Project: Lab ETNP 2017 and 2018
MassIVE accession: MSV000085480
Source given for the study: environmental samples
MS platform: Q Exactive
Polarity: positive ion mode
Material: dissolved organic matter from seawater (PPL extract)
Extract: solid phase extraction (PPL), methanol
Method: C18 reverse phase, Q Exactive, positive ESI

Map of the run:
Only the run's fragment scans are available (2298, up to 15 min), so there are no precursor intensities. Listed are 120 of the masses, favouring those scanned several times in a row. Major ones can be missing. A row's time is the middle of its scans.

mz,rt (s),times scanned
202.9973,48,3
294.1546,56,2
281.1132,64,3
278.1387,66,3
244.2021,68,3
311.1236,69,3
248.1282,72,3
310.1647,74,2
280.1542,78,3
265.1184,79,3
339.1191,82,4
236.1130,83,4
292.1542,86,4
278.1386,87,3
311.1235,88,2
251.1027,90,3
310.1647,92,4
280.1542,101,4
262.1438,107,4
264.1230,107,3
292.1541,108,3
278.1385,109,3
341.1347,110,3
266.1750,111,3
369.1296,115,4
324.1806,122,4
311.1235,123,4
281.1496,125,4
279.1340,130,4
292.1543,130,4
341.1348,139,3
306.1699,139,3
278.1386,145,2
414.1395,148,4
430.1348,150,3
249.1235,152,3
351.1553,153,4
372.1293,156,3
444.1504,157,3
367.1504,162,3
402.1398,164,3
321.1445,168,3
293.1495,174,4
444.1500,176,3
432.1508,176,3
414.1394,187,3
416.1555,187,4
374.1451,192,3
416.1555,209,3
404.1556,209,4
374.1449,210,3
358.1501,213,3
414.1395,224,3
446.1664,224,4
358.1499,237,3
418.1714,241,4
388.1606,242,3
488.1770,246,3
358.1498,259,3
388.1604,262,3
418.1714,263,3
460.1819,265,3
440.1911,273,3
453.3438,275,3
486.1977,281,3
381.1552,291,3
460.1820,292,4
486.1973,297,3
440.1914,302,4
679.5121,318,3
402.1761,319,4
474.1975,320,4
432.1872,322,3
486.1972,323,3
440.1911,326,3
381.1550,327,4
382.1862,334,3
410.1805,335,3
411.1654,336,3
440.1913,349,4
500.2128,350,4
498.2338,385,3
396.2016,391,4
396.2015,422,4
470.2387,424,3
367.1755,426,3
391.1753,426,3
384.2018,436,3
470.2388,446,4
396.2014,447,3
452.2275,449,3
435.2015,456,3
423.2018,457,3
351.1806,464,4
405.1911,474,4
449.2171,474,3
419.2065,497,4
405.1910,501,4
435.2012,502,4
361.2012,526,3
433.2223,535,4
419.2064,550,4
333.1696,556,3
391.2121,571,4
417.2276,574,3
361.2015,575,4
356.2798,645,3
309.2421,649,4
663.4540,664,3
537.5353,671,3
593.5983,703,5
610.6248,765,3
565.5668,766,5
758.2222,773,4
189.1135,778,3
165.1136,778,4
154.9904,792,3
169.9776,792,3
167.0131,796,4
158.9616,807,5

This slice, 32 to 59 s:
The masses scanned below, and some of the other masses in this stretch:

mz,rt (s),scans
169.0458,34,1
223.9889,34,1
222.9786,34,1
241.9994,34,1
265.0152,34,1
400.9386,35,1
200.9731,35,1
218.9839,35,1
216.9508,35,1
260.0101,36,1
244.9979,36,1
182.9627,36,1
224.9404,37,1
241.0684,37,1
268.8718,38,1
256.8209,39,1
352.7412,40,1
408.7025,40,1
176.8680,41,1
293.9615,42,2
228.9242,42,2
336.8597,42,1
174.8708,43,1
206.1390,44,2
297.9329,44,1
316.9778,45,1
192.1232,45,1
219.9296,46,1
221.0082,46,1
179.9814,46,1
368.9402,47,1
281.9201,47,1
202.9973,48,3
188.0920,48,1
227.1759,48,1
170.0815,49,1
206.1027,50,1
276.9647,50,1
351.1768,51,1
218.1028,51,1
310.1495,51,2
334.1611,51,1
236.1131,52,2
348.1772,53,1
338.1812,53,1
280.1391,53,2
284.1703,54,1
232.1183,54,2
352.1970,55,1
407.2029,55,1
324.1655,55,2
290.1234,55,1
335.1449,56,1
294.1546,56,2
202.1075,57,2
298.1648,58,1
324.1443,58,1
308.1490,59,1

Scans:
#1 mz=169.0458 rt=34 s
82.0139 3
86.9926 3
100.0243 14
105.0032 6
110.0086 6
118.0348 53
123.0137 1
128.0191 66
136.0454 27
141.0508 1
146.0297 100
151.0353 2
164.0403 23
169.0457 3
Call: Likely magnesium adduct ion: MgC5H9N2O3+. Estimated probability 0.85.

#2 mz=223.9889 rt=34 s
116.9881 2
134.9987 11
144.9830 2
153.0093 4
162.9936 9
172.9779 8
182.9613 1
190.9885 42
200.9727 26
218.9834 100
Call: Likely metal adduct ion. Estimated probability 0.58.

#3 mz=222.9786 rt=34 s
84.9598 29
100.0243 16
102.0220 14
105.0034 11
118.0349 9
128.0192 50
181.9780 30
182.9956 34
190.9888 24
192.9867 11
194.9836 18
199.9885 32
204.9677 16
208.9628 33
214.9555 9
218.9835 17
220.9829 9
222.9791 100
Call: Likely inorganic or metal-containing ion. This scan alone may not settle the call. Estimated probability 0.78.

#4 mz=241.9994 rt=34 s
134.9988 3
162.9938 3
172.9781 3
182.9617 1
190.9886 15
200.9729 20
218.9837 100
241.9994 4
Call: Likely inorganic or metal-containing ion. Estimated probability 0.80.

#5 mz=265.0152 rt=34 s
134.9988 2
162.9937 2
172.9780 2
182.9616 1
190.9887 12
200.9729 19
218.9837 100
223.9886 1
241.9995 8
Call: Likely metal adduct ion. Estimated probability 0.66.

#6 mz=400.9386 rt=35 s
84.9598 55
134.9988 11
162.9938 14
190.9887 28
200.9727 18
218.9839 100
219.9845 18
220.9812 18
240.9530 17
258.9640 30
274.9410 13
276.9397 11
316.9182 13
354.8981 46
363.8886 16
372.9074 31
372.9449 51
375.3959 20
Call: Likely inorganic or metal-containing ion. Estimated probability 0.80.

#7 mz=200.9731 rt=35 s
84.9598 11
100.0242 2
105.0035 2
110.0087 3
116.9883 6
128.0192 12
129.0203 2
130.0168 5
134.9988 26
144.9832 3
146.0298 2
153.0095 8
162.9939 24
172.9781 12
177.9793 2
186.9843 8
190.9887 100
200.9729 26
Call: Likely calcium adduct ion: CaC8H3NO3+. This scan alone may not settle the call. Estimated probability 0.91.

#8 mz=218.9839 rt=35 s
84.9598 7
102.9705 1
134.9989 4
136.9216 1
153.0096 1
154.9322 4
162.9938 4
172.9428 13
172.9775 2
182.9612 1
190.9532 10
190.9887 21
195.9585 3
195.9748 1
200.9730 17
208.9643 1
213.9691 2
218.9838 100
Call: Likely inorganic or metal-containing ion. Estimated probability 0.80.

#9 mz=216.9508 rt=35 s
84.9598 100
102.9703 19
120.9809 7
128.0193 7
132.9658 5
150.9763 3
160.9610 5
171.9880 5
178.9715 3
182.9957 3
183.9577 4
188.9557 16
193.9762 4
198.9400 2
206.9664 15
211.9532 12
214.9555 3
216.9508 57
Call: Likely inorganic or metal-containing ion. Estimated probability 0.80.

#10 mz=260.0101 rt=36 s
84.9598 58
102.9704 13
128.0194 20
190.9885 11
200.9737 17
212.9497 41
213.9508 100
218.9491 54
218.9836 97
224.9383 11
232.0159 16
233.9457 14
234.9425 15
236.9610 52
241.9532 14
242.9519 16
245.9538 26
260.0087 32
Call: Likely inorganic or metal-containing ion. Estimated probability 0.65.

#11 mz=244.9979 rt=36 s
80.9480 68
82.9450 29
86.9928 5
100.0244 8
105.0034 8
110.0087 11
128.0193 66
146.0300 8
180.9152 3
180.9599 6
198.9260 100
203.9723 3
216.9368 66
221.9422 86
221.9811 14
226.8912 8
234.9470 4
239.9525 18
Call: Likely inorganic or metal-containing ion. Estimated probability 0.80.

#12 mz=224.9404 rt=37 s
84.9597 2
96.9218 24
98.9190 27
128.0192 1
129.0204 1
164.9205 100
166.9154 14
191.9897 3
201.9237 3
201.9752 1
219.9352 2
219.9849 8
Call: Likely inorganic or metal-containing ion. Estimated probability 0.80.

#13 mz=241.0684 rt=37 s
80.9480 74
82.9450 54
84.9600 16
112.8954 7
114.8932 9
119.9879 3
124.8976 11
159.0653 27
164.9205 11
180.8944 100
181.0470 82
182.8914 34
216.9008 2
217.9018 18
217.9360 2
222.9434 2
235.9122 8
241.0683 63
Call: The ion is C9H14NaO6+. This scan alone may not settle the call. Much of the strong signal is not assigned to this ion.

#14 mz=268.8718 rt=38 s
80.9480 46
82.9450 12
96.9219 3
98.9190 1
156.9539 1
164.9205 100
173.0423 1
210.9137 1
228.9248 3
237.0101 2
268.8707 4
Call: Likely inorganic or metal-containing ion. Estimated probability 0.80.

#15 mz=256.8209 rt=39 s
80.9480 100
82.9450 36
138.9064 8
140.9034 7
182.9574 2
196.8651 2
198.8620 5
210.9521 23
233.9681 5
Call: Likely inorganic or metal-containing ion. Estimated probability 0.80.

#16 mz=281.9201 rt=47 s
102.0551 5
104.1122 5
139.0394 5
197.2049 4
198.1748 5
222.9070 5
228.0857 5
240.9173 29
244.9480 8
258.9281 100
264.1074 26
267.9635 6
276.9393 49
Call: Likely inorganic or metal-containing ion. Estimated probability 0.65.

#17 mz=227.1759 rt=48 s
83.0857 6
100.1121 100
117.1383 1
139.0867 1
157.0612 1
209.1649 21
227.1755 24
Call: The ion is C12H23N2O2+. Estimated probability 1.00.
Peak assignments:
- 83.0857 C6H11+ loss of C6H12N2O2
- 100.1121 C6H14N+ loss of C6H9NO2
- 209.1649 C12H21N2O+ loss of H2O
- 227.1755 C12H23N2O2+ precursor

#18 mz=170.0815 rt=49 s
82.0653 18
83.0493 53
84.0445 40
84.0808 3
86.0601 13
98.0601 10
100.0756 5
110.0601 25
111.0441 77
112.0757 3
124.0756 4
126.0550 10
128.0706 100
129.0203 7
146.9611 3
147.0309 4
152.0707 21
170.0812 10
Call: The ion is C8H12NO3+. Estimated probability 1.00.
Peak assignments:
- 82.0653 C5H8N+ loss of C3H4O3
- 83.0493 C5H7O+ loss of C3H5NO2
- 84.0445 C4H6NO+ loss of C4H6O2
- 86.0601 C4H8NO+ loss of C4H4O2
- 98.0601 C5H8NO+ loss of C3H4O2
- 100.0756 C5H10NO+ loss of C3H2O2
- 110.0601 C6H8NO+ loss of C2H4O2
- 111.0441 C6H7O2+ loss of C2H5NO
- 124.0756 C7H10NO+ loss of CH2O2
- 126.0550 C6H8NO2+ loss of C2H4O
- 128.0706 C6H10NO2+ loss of C2H2O
- 152.0707 C8H10NO2+ loss of H2O
- 170.0812 C8H12NO3+ precursor

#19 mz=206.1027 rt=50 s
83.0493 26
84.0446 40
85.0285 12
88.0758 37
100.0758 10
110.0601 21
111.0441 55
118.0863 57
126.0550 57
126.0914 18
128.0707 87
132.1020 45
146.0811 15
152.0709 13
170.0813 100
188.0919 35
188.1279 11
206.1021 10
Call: Ion C8H16NO5+, likely [M+H]+ of C8H15NO5; structure open. Estimated probability 0.94.
Peak assignments:
- 83.0493 C5H7O+ loss of C3H9NO4
- 84.0446 C4H6NO+ loss of C4H10O4
- 85.0285 C4H5O2+ loss of C4H11NO3
- 88.0758 C4H10NO+ loss of C4H6O4
- 100.0758 C5H10NO+ loss of C3H6O4
- 110.0601 C6H8NO+
- 111.0441 C6H7O2+
- 118.0863 C5H12NO2+ loss of C3H4O3
- 126.0550 C6H8NO2+
- 126.0914 C7H12NO+ loss of CH4O4
- 128.0707 C6H10NO2+ loss of C2H6O3
- 132.1020 C6H14NO2+ loss of C2H2O3
- 146.0811 C6H12NO3+ loss of C2H4O2
- 152.0709 C8H10NO2+ loss of 3 H2O
- 170.0813 C8H12NO3+ loss of 2 H2O
- 188.0919 C8H14NO4+ loss of H2O
- 206.1021 C8H16NO5+ precursor

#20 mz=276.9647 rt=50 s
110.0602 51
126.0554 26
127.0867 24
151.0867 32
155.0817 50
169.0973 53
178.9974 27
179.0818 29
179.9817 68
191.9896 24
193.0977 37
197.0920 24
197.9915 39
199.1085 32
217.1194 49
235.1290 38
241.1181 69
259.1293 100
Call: Formula: undetermined. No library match.

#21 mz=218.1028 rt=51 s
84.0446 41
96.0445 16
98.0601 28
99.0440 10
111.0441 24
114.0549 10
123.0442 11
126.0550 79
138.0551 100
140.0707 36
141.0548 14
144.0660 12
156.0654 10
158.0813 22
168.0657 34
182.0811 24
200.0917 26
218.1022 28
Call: The ion is C9H16NO5+. Estimated probability 1.00.
Peak assignments:
- 84.0446 C4H6NO+ loss of C5H10O4
- 96.0445 C5H6NO+ loss of C4H10O4
- 98.0601 C5H8NO+ loss of C4H8O4
- 99.0440 C5H7O2+ loss of C4H9NO3
- 111.0441 C6H7O2+ loss of C3H9NO3
- 114.0549 C5H8NO2+ loss of C4H8O3
- 123.0442 C7H7O2+
- 126.0550 C6H8NO2+ loss of C3H8O3
- 138.0551 C7H8NO2+
- 140.0707 C7H10NO2+ loss of C2H6O3
- 141.0548 C7H9O3+ loss of C2H7NO2
- 144.0660 C6H10NO3+ loss of C3H6O2
- 156.0654 C7H10NO3+ loss of C2H6O2
- 158.0813 C7H12NO3+ loss of C2H4O2
- 168.0657 C8H10NO3+
- 182.0811 C9H12NO3+ loss of 2 H2O
- 200.0917 C9H14NO4+ loss of H2O
- 218.1022 C9H16NO5+ precursor

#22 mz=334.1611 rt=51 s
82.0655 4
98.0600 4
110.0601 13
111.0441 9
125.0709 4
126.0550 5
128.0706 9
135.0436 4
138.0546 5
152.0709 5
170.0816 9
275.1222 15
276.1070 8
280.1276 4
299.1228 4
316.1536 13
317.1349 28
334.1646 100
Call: Neutral losses: NH3 to 317.1349, H2O + NH3 to 299.1228. Small ions: 170.0816 C8H12NO3+, 152.0709 C8H10NO2+, 128.0706 C6H10NO2+, 126.0550 C6H8NO2+, 125.0709 C6H9N2O+, 111.0441 C6H7O2+, 110.0601 C6H8NO+, 98.0600 C5H8NO+, 82.0655 C5H8N+. Formula: undetermined. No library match.

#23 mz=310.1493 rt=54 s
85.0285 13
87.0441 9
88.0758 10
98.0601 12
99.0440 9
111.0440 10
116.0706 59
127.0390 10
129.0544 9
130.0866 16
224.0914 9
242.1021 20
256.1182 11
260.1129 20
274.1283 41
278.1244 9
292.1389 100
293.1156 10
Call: Ion C12H24NO8+, likely [M+H]+ of C12H23NO8; structure open. Estimated probability 0.94.
Peak assignments:
- 85.0285 C4H5O2+
- 87.0441 C4H7O2+
- 88.0758 C4H10NO+
- 98.0601 C5H8NO+
- 99.0440 C5H7O2+
- 111.0440 C6H7O2+
- 116.0706 C5H10NO2+ loss of C7H14O6
- 127.0390 C6H7O3+
- 129.0544 C6H9O3+ loss of C6H15NO5
- 130.0866 C6H12NO2+ loss of C6H12O6
- 224.0914 C11H14NO4+
- 242.1021 C11H16NO5+
- 256.1182 C12H18NO5+ loss of 3 H2O
- 260.1129 C11H18NO6+
- 274.1283 C12H20NO6+ loss of 2 H2O
- 278.1244 C11H20NO7+ loss of CH4O
- 292.1389 C12H22NO7+ loss of H2O

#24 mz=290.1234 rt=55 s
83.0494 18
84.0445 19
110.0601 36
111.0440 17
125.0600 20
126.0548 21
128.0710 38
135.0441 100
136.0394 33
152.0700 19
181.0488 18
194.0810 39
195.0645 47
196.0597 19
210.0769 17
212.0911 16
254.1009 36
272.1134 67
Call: The ion is C12H20NO7+. Estimated probability 1.00.
Peak assignments:
- 83.0494 C5H7O+
- 84.0445 C4H6NO+
- 110.0601 C6H8NO+ loss of C6H12O6
- 111.0440 C6H7O2+ loss of C6H13NO5
- 125.0600 C7H9O2+ loss of C5H11NO5
- 126.0548 C6H8NO2+ loss of C6H12O5
- 128.0710 C6H10NO2+ loss of C6H10O5
- 135.0441 C8H7O2+
- 136.0394 C7H6NO2+
- 152.0700 C8H10NO2+ loss of C4H10O5
- 181.0488 C9H9O4+
- 194.0810 C10H12NO3+
- 195.0645 C10H11O4+
- 196.0597 C9H10NO4+
- 210.0769 C10H12NO4+
- 212.0911 C10H14NO4+ loss of C2H6O3
- 272.1134 C12H18NO6+ loss of H2O

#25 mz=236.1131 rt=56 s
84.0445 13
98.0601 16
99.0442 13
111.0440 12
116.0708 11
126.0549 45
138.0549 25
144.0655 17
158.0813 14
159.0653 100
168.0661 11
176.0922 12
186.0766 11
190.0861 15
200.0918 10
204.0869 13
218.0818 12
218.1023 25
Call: Ion C9H18NO6+, likely [M+H]+ of C9H17NO6; structure open. Estimated probability 0.88.
Peak assignments:
- 84.0445 C4H6NO+ loss of C5H12O5
- 98.0601 C5H8NO+ loss of C4H10O5
- 99.0442 C5H7O2+ loss of C4H11NO4
- 111.0440 C6H7O2+
- 116.0708 C5H10NO2+ loss of C4H8O4
- 126.0549 C6H8NO2+
- 138.0549 C7H8NO2+
- 144.0655 C6H10NO3+ loss of C3H8O3
- 158.0813 C7H12NO3+ loss of C2H6O3
- 159.0653 C7H11O4+ loss of C2H7NO2
- 168.0661 C8H10NO3+
- 176.0922 C7H14NO4+ loss of C2H4O2
- 186.0766 C8H12NO4+
- 200.0918 C9H14NO4+ loss of 2 H2O
- 204.0869 C8H14NO5+ loss of CH4O
- 218.1023 C9H16NO5+ loss of H2O

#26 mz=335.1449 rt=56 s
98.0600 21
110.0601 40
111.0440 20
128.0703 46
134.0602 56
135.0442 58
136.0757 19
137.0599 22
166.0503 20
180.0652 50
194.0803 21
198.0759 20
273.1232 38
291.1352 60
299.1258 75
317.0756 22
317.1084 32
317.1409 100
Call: Tentative composition C13H23N2O8+. Estimated probability 0.53.
Candidates for C13H22N2O8 [M+H]+, with the chance of each:
- 5,7-Di-N-acetyl-legionaminic acid, CC(=O)NC(C(C)O)C1OC(O)(C(=O)O)CC(O)C1NC(C)=O, p=0.34
- 5,7-diacetamido-4,6,8-trihydroxy-2-oxononanoic acid, CC(=O)NC(C(C)O)C(O)C(NC(C)=O)C(O)CC(=O)C(=O)O, p=0.10
- something else, p=0.56
Peak assignments:
- 98.0600 C5H8NO+
- 110.0601 C6H8NO+
- 111.0440 C6H7O2+
- 128.0703 C6H10NO2+
- 134.0602 C8H8NO+
- 135.0442 C8H7O2+
- 136.0757 C8H10NO+ loss of C5H13NO7
- 137.0599 C8H9O2+ loss of C5H14N2O6
- 166.0503 C8H8NO3+
- 180.0652 C9H10NO3+
- 194.0803 C10H12NO3+
- 198.0759 C9H12NO4+ loss of C4H11NO4

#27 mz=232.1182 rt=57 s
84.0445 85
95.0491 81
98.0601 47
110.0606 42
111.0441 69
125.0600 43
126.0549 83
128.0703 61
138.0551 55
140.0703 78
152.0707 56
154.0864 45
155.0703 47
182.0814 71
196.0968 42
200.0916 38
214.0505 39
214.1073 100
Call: The ion is C10H18NO5+. Estimated probability 1.00.
Peak assignments:
- 84.0445 C4H6NO+ loss of C6H12O4
- 95.0491 C6H7O+ loss of C4H11NO4
- 98.0601 C5H8NO+ loss of C5H10O4
- 110.0606 C6H8NO+ loss of C4H10O4
- 111.0441 C6H7O2+ loss of C4H11NO3
- 125.0600 C7H9O2+ loss of C3H9NO3
- 126.0549 C6H8NO2+ loss of C4H10O3
- 128.0703 C6H10NO2+ loss of C4H8O3
- 138.0551 C7H8NO2+
- 140.0703 C7H10NO2+ loss of C3H8O3
- 152.0707 C8H10NO2+
- 154.0864 C8H12NO2+ loss of C2H6O3
- 155.0703 C8H11O3+ loss of C2H7NO2
- 182.0814 C9H12NO3+
- 196.0968 C10H14NO3+ loss of 2 H2O
- 200.0916 C9H14NO4+ loss of CH4O
- 214.1073 C10H16NO4+ loss of H2O

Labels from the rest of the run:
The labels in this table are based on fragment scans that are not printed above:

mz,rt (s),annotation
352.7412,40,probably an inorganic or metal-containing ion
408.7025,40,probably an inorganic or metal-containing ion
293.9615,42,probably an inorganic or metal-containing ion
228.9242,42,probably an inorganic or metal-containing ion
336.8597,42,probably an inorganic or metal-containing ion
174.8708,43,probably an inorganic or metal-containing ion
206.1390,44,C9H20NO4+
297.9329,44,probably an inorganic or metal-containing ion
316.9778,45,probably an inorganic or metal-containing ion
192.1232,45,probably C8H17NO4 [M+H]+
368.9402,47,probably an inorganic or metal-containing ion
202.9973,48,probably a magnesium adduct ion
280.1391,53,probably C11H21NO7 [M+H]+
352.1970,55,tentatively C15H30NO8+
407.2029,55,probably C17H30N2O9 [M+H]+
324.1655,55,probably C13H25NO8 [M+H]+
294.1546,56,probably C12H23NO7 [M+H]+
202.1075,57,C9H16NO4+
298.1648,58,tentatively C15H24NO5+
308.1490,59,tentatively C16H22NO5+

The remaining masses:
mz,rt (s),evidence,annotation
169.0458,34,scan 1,probably a magnesium adduct ion
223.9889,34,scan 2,probably a metal adduct ion
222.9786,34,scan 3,probably an inorganic or metal-containing ion
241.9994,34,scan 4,probably an inorganic or metal-containing ion
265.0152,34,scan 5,probably a metal adduct ion
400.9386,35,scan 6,probably an inorganic or metal-containing ion
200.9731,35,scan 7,probably a calcium adduct ion
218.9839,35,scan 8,probably an inorganic or metal-containing ion
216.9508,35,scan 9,probably an inorganic or metal-containing ion
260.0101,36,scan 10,probably an inorganic or metal-containing ion
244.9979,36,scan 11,probably an inorganic or metal-containing ion
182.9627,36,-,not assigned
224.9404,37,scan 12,probably an inorganic or metal-containing ion
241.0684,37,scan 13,probably C9H14NaO6+ (the spectrum may be mixed)
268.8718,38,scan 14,probably an inorganic or metal-containing ion
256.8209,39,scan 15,probably an inorganic or metal-containing ion
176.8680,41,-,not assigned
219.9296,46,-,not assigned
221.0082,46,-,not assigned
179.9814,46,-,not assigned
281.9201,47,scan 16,probably an inorganic or metal-containing ion
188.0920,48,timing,probably [M+H-H2O]+ of the molecule that gives 206.1027 (C8H15NO5)
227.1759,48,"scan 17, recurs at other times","C12H23N2O2+ (perhaps background, or a peak's tail)"
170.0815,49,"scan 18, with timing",probably [M+H-2H2O]+ of the molecule that gives 206.1027 (C8H15NO5)
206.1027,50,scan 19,probably C8H15NO5 [M+H]+
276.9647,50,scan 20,not assigned
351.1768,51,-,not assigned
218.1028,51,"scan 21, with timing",probably [M+H-H2O]+ of the molecule that gives 236.1131 (C9H17NO6)
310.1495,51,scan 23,probably C12H23NO8 [M+H]+
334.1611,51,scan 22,not assigned
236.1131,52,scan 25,probably C9H17NO6 [M+H]+
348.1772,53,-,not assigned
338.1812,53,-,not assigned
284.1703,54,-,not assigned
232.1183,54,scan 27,C10H18NO5+
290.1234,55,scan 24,C12H20NO7+
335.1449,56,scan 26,tentatively C13H23N2O8+
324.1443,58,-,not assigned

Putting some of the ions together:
- At 50 s, 3 masses probably come from one molecule, C8H15NO5: 206.1027 [M+H]+, 188.0920 [M+H-H2O]+ and 170.0815 [M+H-2H2O]+.
- At 52 s, 2 masses probably come from one molecule, C9H17NO6: 236.1131 [M+H]+ and 218.1028 [M+H-H2O]+.